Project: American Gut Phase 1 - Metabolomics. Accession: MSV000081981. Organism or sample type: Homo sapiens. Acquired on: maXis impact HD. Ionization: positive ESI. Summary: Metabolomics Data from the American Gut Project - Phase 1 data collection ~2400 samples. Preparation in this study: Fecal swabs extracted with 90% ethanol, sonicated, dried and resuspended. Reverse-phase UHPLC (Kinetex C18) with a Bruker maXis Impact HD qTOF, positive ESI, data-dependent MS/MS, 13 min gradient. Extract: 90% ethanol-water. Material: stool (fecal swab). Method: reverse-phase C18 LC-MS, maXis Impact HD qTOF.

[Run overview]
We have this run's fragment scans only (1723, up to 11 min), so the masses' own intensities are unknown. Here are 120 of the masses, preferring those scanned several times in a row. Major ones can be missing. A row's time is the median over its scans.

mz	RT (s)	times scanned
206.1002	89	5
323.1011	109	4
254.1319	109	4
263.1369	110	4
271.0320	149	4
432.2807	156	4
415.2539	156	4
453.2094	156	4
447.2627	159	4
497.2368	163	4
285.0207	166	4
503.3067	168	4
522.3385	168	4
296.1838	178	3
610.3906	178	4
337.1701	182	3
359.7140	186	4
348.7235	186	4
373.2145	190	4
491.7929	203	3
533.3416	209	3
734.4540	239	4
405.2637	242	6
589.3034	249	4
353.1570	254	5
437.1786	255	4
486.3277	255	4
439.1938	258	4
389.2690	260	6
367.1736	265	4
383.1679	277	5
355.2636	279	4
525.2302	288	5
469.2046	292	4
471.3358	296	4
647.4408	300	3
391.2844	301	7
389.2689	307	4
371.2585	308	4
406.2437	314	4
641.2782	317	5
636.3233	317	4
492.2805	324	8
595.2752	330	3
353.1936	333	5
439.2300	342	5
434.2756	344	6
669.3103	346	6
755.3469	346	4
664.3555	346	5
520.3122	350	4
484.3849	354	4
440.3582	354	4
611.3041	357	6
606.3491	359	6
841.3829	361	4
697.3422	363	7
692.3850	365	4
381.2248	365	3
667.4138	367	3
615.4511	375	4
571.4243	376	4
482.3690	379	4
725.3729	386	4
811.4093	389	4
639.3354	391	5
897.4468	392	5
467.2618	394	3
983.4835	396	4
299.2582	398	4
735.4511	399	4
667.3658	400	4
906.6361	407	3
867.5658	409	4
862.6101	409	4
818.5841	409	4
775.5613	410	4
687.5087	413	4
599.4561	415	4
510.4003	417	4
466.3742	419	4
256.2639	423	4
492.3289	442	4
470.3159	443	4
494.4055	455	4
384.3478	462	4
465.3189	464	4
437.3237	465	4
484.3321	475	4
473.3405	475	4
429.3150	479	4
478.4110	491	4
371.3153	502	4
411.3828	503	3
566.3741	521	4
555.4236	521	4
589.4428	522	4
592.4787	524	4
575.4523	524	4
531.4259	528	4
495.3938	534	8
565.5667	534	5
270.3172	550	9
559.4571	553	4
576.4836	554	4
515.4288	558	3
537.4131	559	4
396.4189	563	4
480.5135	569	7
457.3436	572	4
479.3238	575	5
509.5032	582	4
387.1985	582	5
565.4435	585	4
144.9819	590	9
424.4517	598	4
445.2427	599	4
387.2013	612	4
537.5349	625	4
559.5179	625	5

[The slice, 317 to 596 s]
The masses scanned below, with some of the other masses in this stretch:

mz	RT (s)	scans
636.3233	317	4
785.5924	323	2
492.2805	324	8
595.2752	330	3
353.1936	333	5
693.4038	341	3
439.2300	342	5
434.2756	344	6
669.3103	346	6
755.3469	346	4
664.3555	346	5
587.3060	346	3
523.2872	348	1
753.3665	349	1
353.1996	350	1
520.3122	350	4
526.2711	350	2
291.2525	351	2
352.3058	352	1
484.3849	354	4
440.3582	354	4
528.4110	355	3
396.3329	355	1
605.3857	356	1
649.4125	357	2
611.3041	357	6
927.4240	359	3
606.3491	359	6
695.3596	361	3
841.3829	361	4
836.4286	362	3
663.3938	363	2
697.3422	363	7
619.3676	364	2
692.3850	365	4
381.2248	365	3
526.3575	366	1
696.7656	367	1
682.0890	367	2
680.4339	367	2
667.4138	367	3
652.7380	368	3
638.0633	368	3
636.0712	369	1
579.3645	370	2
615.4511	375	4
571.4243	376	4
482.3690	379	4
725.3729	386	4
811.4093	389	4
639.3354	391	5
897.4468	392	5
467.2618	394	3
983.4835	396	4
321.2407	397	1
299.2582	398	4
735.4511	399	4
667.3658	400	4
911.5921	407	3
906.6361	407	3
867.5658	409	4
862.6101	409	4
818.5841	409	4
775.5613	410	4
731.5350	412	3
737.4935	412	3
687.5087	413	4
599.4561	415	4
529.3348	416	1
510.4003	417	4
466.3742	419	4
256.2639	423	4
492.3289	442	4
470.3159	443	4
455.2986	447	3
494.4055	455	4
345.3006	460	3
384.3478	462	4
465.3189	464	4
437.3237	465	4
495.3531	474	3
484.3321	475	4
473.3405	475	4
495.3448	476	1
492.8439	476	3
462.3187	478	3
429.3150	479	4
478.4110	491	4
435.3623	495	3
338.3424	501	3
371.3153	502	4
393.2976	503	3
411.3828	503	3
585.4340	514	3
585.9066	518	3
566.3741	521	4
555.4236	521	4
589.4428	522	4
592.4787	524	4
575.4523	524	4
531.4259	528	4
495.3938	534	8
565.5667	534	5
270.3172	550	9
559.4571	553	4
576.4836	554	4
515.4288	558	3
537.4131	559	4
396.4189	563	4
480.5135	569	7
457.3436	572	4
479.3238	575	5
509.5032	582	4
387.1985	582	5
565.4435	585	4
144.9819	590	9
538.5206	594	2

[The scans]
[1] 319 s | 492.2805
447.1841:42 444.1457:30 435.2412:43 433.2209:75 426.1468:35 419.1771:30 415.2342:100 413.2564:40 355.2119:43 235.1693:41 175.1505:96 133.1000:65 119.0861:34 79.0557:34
Composition C23H42NO10+; not identified further. This scan alone may not settle the call. Much of the strong signal is not assigned to this ion.

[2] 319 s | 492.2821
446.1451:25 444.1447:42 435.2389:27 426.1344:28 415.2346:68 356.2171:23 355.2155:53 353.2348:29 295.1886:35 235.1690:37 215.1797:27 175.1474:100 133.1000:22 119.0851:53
Composition C23H42NO10+; not identified further. This scan alone may not settle the call.

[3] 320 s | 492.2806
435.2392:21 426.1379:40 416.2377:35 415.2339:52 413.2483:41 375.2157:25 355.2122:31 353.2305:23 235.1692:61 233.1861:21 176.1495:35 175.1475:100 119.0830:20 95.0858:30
Composition C23H42NO10+; not identified further. This scan alone may not settle the call.

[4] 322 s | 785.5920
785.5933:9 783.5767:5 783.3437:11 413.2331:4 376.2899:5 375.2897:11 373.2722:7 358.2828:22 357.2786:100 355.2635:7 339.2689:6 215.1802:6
Composition C48H81O8+; not identified further. Class: Steroids and steroid derivatives.
Fragment ions:
  785.5933 precursor
  413.2331 C25H33O5+
  375.2897 C24H39O3+
  373.2722 C24H37O3+
  357.2786 C24H37O2+
  355.2635 C24H35O2+
  339.2689 C24H35O+
  215.1802 C16H23+

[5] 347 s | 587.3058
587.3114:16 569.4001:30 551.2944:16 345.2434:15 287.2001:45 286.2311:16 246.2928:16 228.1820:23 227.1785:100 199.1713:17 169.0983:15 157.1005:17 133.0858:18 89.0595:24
Tentative composition C29H47O12+.

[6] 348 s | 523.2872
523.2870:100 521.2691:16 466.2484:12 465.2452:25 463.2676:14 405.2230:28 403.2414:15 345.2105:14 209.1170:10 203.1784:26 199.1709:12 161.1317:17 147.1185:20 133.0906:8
Ion C26H44NaO9+, likely [M+Na]+ of C26H44O9; structure open.

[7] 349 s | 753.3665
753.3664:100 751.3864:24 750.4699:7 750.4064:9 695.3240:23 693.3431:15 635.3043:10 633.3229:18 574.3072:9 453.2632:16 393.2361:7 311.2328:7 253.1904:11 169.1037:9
Tentative composition C36H58NaO15+. This scan alone may not settle the call.

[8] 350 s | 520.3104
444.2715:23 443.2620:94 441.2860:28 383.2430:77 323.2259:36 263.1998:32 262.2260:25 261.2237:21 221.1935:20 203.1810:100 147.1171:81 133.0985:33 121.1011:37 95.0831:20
Composition C25H46NO10+; not identified further. This scan alone may not settle the call.
Fragment ions:
  444.2715 C23H40O8+•
  443.2620 C23H39O8+ (loss of C2H7NO2)
  441.2860 C24H41O7+ (loss of CH5NO3)
  383.2430 C21H35O6+ (loss of C4H11NO4)
  263.1998 C17H27O2+
  147.1171 C11H15+
  121.1011 C9H13+

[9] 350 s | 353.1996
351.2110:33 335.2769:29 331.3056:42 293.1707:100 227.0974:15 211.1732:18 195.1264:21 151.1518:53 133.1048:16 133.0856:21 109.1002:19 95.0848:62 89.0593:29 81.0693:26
By mass alone: 109.1002 C8H13+, 95.0848 C7H11+, 89.0593 C4H9O2+, 81.0693 C6H9+. No formula scored well. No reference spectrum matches.

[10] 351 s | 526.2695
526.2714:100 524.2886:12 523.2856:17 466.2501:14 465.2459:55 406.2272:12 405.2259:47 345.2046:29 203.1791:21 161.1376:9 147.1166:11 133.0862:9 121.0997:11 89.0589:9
By mass alone: 147.1166 C11H15+, 89.0589 C4H9O2+. No formula scored well. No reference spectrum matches.

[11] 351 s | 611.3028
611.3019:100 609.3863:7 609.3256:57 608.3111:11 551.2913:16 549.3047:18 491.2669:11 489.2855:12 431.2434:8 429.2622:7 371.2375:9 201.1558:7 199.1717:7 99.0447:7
Tentative composition C29H48NaO12+. This scan alone may not settle the call.

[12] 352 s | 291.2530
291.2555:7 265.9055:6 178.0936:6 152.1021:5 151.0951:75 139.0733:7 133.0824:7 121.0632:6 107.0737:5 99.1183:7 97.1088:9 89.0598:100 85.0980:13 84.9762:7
Ion C16H35O4+, likely [M+H]+ of C16H34O4; structure open. Class: Organooxygen compounds. This scan alone may not settle the call.
Candidates for C16H34O4 [M+H]+, with the chance of each:
  2-[2-(2-decoxyethoxy)ethoxy]ethanol, CCCCCCCCCCOCCOCCOCCO: 39%
  not listed: 61%

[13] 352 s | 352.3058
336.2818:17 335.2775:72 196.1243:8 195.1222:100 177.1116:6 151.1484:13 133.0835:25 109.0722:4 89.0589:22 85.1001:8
Ion C18H42NO5+, likely [M+NH4]+ of C18H38O5; structure open. Class: Organooxygen compounds.
Candidates for C18H38O5 [M+NH4]+, with the chance of each:
  2-[2-[2-(2-decoxyethoxy)ethoxy]ethoxy]ethanol, CCCCCCCCCCOCCOCCOCCOCCO: 49%
  2-[2-[2-[2-(2-methylnonoxy)ethoxy]ethoxy]ethoxy]ethanol, CCCCCCCC(C)COCCOCCOCCOCCO: 6%
  2-[2-[2-[2-(8-methylnonoxy)ethoxy]ethoxy]ethoxy]ethanol, CC(C)CCCCCCCOCCOCCOCCOCCO: 6%
  2-[2-[2-[2-(2-propylheptoxy)ethoxy]ethoxy]ethoxy]ethanol, CCCCCC(CCC)COCCOCCOCCOCCO: 4%
  not listed: 35%
Fragment ions:
  335.2775 C18H39O5+ (loss of NH3)
  195.1222 C8H19O5+ (loss of C10H23N)
  151.1484 C11H19+
  85.1001 C6H13+

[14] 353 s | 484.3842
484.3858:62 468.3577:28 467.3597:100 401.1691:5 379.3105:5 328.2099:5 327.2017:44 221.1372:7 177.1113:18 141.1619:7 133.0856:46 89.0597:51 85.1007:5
Tentatively CCCCCCCCCCOCCOCCOCCOCCOCCOCCOCCO or a related isomer (C24H50O8, [M+NH4]+). Class: Organooxygen compounds.
Fragment ions:
  484.3858 precursor
  467.3597 C24H51O8+ (loss of NH3)
  327.2017 C14H31O8+ (loss of C10H23N)
  221.1372 C10H21O5+
  89.0597 C4H9O2+
  85.1007 C6H13+

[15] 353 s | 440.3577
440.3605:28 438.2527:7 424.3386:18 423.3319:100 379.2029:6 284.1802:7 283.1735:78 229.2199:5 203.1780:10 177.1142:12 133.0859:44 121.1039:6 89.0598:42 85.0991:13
Tentatively CCCCCCCCCCOCCOCCOCCOCCOCCOCCO or a related isomer (C22H46O7, [M+NH4]+).
Fragment ions:
  440.3605 precursor
  423.3319 C22H47O7+ (loss of NH3)
  283.1735 C12H27O7+ (loss of C10H23N)
  203.1780 C15H23+
  89.0598 C4H9O2+

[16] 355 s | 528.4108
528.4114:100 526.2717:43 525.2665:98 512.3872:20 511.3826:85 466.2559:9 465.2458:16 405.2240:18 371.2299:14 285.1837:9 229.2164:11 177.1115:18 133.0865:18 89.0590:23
Ion C26H58NO9+, likely [M+NH4]+ of C26H54O9; structure open.

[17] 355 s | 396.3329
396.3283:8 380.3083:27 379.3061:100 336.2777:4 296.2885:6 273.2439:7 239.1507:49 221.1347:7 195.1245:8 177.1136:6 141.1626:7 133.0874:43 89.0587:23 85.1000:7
Composition C20H46NO6+; not identified further. Class: Organooxygen compounds. This scan alone may not settle the call.
Fragment ions:
  396.3283 precursor
  379.3061 C20H43O6+ (loss of NH3)
  141.1626 C10H21+
  89.0587 C4H9O2+

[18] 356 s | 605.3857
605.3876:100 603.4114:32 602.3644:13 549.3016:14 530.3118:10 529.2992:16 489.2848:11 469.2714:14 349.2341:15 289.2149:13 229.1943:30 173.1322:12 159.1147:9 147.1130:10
Composition C29H58NaO11+; not identified further. This ion alone may not settle the call.

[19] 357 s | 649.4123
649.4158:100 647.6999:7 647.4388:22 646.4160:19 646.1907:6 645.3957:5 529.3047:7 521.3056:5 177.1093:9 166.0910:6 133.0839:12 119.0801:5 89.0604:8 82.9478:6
Composition C31H62NaO12+; not identified further. This ion alone may not settle the call.

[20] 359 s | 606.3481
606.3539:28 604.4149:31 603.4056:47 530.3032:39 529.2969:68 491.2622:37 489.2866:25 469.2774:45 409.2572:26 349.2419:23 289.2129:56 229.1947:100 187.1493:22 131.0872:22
Tentative composition C29H52NO12+. This scan alone may not settle the call.

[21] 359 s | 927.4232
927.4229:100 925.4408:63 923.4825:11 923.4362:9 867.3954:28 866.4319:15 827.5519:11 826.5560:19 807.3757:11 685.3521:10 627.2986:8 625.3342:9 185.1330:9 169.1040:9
Tentative composition C43H68NaO20+. This scan alone may not settle the call.

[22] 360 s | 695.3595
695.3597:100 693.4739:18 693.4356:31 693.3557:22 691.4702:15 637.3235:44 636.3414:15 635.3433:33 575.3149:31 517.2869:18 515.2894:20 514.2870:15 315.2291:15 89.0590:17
Composition C36H55O13+; not identified further. This scan alone may not settle the call.

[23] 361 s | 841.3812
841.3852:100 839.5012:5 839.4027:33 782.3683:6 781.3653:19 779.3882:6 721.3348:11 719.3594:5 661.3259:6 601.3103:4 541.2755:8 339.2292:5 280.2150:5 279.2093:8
Tentative composition C39H62NaO18+. This ion alone may not settle the call.

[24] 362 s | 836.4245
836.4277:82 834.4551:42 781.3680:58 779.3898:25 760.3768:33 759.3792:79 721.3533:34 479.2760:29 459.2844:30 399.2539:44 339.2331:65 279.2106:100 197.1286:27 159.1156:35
Tentative composition C39H66NO18+. This scan alone may not settle the call.
Fragment ions:
  836.4277 precursor
  781.3680 C35H59NO18+•
  779.3898 C36H61NO17+•
  760.3768 C36H58NO16+ (loss of C3H8O2)
  759.3792 C37H59O16+ (loss of C2H7NO2)
  721.3533 C33H55NO16+•
  459.2844 C23H41NO8+•
  399.2539 C25H35O4+
  339.2331 C23H31O2+
  279.2106 C21H27+
  159.1156 C12H15+

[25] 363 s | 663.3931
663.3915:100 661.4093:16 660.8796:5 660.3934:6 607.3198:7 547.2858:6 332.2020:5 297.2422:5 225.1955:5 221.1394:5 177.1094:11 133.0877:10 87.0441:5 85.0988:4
Tentative composition C33H59O13+. This scan alone may not settle the call.

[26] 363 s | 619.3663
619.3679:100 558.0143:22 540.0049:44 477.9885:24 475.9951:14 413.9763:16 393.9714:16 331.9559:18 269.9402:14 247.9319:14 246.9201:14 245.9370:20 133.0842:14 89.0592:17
By mass alone: 89.0592 C4H9O2+. No formula scored well. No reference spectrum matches.

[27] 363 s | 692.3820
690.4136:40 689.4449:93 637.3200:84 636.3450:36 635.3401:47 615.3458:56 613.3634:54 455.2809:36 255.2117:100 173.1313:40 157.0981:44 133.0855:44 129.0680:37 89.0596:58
Tentative composition C33H58NO14+. This scan alone may not settle the call.

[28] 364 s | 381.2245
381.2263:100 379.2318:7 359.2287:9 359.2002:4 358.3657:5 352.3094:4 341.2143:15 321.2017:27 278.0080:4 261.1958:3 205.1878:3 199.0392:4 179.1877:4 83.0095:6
Tentative composition C19H34NaO6+.

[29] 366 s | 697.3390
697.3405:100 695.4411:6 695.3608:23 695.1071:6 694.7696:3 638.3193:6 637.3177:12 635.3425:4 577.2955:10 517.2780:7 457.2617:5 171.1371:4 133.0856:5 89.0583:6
Tentative composition C33H54NaO14+. This scan alone may not settle the call.
Fragment ions:
  697.3405 precursor
  637.3177 C31H50NaO12+ (loss of C2H4O2)
  635.3425 C32H52NaO11+ (loss of CH2O3)
  577.2955 C29H46NaO10+ (loss of C4H8O4)
  517.2780 C27H42NaO8+ (loss of C6H12O6)
  457.2617 C20H41O11+
  171.1371 C10H19O2+

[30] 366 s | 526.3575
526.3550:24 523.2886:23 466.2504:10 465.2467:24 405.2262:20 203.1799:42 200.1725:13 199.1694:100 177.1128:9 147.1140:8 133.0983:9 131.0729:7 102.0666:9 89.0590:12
Tentative composition C25H52NO10+.
Candidates for C25H48O10 [M+NH4]+, with the chance of each:
  CCCCCCCCCC(=O)OCCOCCOCCOCCOCCOCCOCC(=O)OC: 36%
  CCCCCCCCCC(=O)OCCOCCOCCOCCOCCOCCOCCC(=O)O: 20%
  not listed: 44%
Fragment ions:
  526.3550 precursor
  203.1799 C15H23+
  199.1694 C12H23O2+
  89.0590 C4H9O2+

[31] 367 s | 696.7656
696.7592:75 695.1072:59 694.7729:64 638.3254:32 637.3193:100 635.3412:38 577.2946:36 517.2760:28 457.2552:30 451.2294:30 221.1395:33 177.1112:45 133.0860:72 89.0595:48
By mass alone: 89.0595 C4H9O2+. No formula scored well. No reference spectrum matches.

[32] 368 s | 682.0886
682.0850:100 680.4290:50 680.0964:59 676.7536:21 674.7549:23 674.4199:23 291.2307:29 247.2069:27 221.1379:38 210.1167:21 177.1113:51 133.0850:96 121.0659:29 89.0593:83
By mass alone: 89.0593 C4H9O2+. No formula scored well. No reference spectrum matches.

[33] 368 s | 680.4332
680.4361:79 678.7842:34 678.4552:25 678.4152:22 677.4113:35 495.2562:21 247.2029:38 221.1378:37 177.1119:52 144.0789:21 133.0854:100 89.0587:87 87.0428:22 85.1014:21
By mass alone: 89.0587 C4H9O2+, 85.1014 C6H13+. No formula scored well. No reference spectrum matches.

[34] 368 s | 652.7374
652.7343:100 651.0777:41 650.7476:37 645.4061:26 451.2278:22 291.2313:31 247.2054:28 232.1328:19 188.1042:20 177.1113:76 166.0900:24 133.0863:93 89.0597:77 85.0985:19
By mass alone: 89.0597 C4H9O2+. No formula scored well. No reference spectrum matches.

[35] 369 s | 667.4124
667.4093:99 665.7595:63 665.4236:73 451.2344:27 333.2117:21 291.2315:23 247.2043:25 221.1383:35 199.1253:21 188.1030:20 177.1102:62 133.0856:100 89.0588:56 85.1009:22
By mass alone: 89.0588 C4H9O2+, 85.1009 C6H13+. No formula scored well. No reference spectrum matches.

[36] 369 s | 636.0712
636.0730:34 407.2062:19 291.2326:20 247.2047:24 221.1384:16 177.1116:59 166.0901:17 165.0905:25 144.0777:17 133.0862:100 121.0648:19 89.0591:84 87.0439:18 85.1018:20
By mass alone: 121.0648 C8H9O+, 89.0591 C4H9O2+, 87.0439 C4H7O2+, 85.1018 C6H13+. No formula scored well. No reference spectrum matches.

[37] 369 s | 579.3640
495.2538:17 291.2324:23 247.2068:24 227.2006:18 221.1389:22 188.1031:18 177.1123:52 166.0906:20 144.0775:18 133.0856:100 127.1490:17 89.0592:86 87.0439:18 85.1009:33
By mass alone: 89.0592 C4H9O2+, 87.0439 C4H7O2+, 85.1009 C6H13+. No formula scored well. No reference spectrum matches.

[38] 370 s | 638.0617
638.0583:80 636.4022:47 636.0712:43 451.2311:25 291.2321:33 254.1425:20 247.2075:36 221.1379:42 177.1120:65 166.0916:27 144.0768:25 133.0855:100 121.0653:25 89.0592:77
By mass alone: 121.0653 C8H9O+, 89.0592 C4H9O2+. No formula scored well. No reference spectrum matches.

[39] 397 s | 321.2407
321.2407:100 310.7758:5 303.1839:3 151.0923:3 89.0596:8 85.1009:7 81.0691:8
Composition C18H34NaO3+; not identified further. This ion alone may not settle the call.
Fragment ions:
  321.2407 precursor
  85.1009 C6H13+
  81.0691 C6H9+

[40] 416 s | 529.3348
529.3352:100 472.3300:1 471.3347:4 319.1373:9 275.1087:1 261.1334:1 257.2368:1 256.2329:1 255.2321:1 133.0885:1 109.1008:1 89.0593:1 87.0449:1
Ion C26H50NaO9+, likely [M+Na]+ of C26H50O9; structure open.
Candidates for C26H50O9 [M+Na]+, with the chance of each:
  CCCCCCCCCCCCCC(=O)OCCOCCOCCOCCOCCOCC(=O)O (in silico): 21%
  not listed: 79%
Fragment ions:
  529.3352 precursor
  275.1087 C10H20NaO7+
  261.1334 C12H21O6+
  255.2321 C16H31O2+
  109.1008 C8H13+
  89.0593 C4H9O2+
  87.0449 C4H7O2+

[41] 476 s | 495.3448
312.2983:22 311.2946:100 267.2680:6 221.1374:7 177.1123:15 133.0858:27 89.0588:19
Composition C30H48NaO4+; not identified further. This ion alone may not settle the call.
Fragment ions:
  311.2946 C20H39O2+ (loss of C10H9NaO2)
  267.2680 C18H35O+

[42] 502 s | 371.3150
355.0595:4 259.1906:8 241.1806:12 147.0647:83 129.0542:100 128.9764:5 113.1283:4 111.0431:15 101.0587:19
Tentative: Di(2-ethylhexyl) adipate (C22H42O4, [M+H]+), CCCCC(CC)COC(=O)CCCCC(=O)OCC(CC)CCCC, or a close isomer. Class: Fatty Acyls.
Fragment ions:
  259.1906 C14H27O4+ (loss of C8H16)
  241.1806 C14H25O3+ (loss of C8H18O)
  147.0647 C6H11O4+
  129.0542 C6H9O3+
  111.0431 C6H7O2+
  101.0587 C5H9O2+

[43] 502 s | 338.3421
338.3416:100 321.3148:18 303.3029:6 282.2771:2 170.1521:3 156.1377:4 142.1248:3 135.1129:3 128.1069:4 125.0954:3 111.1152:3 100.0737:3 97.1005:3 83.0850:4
Ion C22H44NO+, likely [M+H]+ of C22H43NO; structure open.
Fragment ions:
  338.3416 precursor
  321.3148 C22H41O+ (loss of NH3)
  303.3029 C22H39+ (loss of H2O + NH3)
  282.2771 C18H36NO+ (loss of C4H8)
  156.1377 C9H18NO+ (loss of C13H26)
  128.1069 C7H14NO+
  125.0954 C8H13O+
  97.1005 C7H13+
  83.0850 C6H11+

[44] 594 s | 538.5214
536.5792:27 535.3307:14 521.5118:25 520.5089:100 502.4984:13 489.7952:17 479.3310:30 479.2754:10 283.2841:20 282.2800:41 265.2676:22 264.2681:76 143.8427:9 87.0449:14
The fragments point to ceramide: Cer 18:1;O2/16:0, C34H67NO3, [M+H]+.
Fragment ions:
  520.5089 C34H66NO2+ (loss of H2O)
  502.4984 C34H64NO+ (loss of 2 H2O)
  282.2800 C18H36NO+
  264.2681 C18H34N+

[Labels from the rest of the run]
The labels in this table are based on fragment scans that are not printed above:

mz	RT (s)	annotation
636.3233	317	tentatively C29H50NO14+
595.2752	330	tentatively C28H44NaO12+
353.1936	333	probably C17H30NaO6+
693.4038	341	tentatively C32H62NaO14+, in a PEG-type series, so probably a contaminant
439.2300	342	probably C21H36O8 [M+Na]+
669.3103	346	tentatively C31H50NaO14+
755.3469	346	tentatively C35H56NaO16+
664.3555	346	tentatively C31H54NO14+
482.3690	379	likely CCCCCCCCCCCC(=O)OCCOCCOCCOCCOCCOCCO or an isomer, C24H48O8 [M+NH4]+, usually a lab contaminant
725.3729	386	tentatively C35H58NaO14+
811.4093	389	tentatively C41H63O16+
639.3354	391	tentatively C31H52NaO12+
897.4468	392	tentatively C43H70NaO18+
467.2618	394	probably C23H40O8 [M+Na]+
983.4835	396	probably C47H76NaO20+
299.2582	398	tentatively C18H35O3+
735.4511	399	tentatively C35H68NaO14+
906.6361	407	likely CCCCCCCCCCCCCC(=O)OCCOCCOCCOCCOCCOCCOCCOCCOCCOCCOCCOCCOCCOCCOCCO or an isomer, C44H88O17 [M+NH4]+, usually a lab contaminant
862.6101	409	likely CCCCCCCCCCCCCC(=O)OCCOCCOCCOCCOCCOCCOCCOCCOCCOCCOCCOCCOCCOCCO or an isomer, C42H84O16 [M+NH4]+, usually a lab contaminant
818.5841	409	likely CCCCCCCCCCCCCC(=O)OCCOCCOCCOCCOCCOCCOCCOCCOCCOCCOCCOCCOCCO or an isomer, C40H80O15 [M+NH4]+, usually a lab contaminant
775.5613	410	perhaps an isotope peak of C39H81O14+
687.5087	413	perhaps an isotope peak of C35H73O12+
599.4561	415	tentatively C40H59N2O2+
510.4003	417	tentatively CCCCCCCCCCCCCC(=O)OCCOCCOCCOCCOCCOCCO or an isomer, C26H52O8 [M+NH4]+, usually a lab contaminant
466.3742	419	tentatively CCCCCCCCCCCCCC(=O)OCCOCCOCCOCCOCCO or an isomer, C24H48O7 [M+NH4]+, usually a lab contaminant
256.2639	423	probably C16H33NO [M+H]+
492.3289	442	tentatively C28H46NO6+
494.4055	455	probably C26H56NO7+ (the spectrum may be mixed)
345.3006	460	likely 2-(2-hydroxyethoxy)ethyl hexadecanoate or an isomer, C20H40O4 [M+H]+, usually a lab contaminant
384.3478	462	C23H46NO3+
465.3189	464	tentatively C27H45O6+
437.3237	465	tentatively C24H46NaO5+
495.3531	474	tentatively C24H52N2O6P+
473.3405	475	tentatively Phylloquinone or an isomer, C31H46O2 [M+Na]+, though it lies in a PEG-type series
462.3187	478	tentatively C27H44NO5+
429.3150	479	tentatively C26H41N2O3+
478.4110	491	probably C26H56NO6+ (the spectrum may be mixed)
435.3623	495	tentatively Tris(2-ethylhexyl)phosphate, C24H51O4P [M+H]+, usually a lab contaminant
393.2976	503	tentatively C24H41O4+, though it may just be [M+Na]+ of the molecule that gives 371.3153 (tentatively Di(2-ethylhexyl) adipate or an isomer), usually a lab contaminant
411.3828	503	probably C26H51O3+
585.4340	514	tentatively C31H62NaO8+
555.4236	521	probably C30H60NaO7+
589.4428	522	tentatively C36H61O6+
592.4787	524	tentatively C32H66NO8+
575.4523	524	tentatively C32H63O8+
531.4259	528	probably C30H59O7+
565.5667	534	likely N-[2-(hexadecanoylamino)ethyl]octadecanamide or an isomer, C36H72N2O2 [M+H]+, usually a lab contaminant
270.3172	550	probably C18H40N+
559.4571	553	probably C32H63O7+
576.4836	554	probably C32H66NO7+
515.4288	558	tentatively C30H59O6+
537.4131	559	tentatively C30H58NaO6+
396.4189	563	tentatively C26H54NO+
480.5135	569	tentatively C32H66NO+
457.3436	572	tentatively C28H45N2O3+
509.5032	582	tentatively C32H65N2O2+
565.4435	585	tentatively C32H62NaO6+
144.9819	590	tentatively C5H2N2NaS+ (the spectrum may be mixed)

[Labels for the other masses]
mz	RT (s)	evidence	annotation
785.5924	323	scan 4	C48H81O8+
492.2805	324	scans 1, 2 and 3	probably C23H42NO10+ (the spectrum may be mixed)
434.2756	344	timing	probably [M+NH4]+ of the molecule that gives 439.2300 (C21H36O8)
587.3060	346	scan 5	tentatively C29H47O12+
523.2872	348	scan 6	probably C26H44O9 [M+Na]+
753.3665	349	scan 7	tentatively C36H58NaO15+
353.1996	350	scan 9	no label
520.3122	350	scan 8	probably C25H46NO10+
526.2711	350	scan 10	no label
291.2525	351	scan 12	probably C16H34O4 [M+H]+
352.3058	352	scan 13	probably C18H38O5 [M+NH4]+, in a PEG-type series, so probably a contaminant
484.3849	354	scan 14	tentatively CCCCCCCCCCOCCOCCOCCOCCOCCOCCOCCO or an isomer, C24H50O8 [M+NH4]+, usually a lab contaminant
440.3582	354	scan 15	tentatively CCCCCCCCCCOCCOCCOCCOCCOCCOCCO or an isomer, C22H46O7 [M+NH4]+, usually a lab contaminant
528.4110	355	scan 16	probably C26H54O9 [M+NH4]+, in a PEG-type series, so probably a contaminant
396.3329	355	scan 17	probably C20H46NO6+, in a PEG-type series, so probably a contaminant
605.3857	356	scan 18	probably C29H58NaO11+
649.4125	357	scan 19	probably C31H62NaO12+
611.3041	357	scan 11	tentatively C29H48NaO12+
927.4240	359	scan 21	tentatively C43H68NaO20+
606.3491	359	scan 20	tentatively C29H52NO12+
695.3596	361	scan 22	probably C36H55O13+
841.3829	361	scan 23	tentatively C39H62NaO18+
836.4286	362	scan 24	tentatively C39H66NO18+
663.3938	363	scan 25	tentatively C33H59O13+
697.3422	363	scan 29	tentatively C33H54NaO14+
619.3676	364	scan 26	no label
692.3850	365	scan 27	tentatively C33H58NO14+
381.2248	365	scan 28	tentatively C19H34NaO6+
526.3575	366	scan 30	tentatively C25H52NO10+
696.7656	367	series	probably a PEG-type polymer or detergent, one of a series 44.026 Da apart in neutral mass
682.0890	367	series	probably a PEG-type polymer or detergent, one of a series 44.026 Da apart in neutral mass
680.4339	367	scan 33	no label
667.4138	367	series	probably a PEG-type polymer or detergent, one of a series 44.026 Da apart in neutral mass
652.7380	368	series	probably a PEG-type polymer or detergent, one of a series 44.026 Da apart in neutral mass
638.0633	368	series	probably a PEG-type polymer or detergent, one of a series 44.026 Da apart in neutral mass
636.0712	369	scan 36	no label
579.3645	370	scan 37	no label
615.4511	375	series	probably a PEG-type polymer or detergent, one of a series 44.026 Da apart in neutral mass
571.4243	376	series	probably a PEG-type polymer or detergent, one of a series 44.026 Da apart in neutral mass
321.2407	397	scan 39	probably C18H34NaO3+
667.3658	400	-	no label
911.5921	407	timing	probably [M+Na]+ of the molecule that gives 906.6361 (C44H88O17), usually a lab contaminant
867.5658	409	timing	probably [M+Na]+ of the molecule that gives 862.6101 (C42H84O16), usually a lab contaminant
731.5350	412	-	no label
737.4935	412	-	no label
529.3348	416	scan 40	probably C26H50O9 [M+Na]+
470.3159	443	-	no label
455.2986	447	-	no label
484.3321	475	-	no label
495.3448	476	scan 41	probably C30H48NaO4+
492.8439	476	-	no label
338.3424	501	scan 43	probably C22H43NO [M+H]+
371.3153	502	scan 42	tentatively Di(2-ethylhexyl) adipate or an isomer, C22H42O4 [M+H]+, usually a lab contaminant
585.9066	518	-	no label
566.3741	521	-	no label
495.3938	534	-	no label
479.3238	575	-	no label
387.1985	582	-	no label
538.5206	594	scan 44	Cer 18:1;O2/16:0, C34H67NO3 [M+H]+

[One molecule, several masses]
- At 342 s, 2 masses probably come from one molecule, C21H36O8: 439.2300 [M+Na]+ and 434.2756 [M+NH4]+.
- At 407 s, 2 masses probably come from one molecule, likely CCCCCCCCCCCCCC(=O)OCCOCCOCCOCCOCCOCCOCCOCCOCCOCCOCCOCCOCCOCCOCCO or an isomer (C44H88O17), usually a lab contaminant: 906.6361 [M+NH4]+ and 911.5921 [M+Na]+.
- At 409 s, 2 masses probably come from one molecule, likely CCCCCCCCCCCCCC(=O)OCCOCCOCCOCCOCCOCCOCCOCCOCCOCCOCCOCCOCCOCCO or an isomer (C42H84O16), usually a lab contaminant: 862.6101 [M+NH4]+ and 867.5658 [M+Na]+.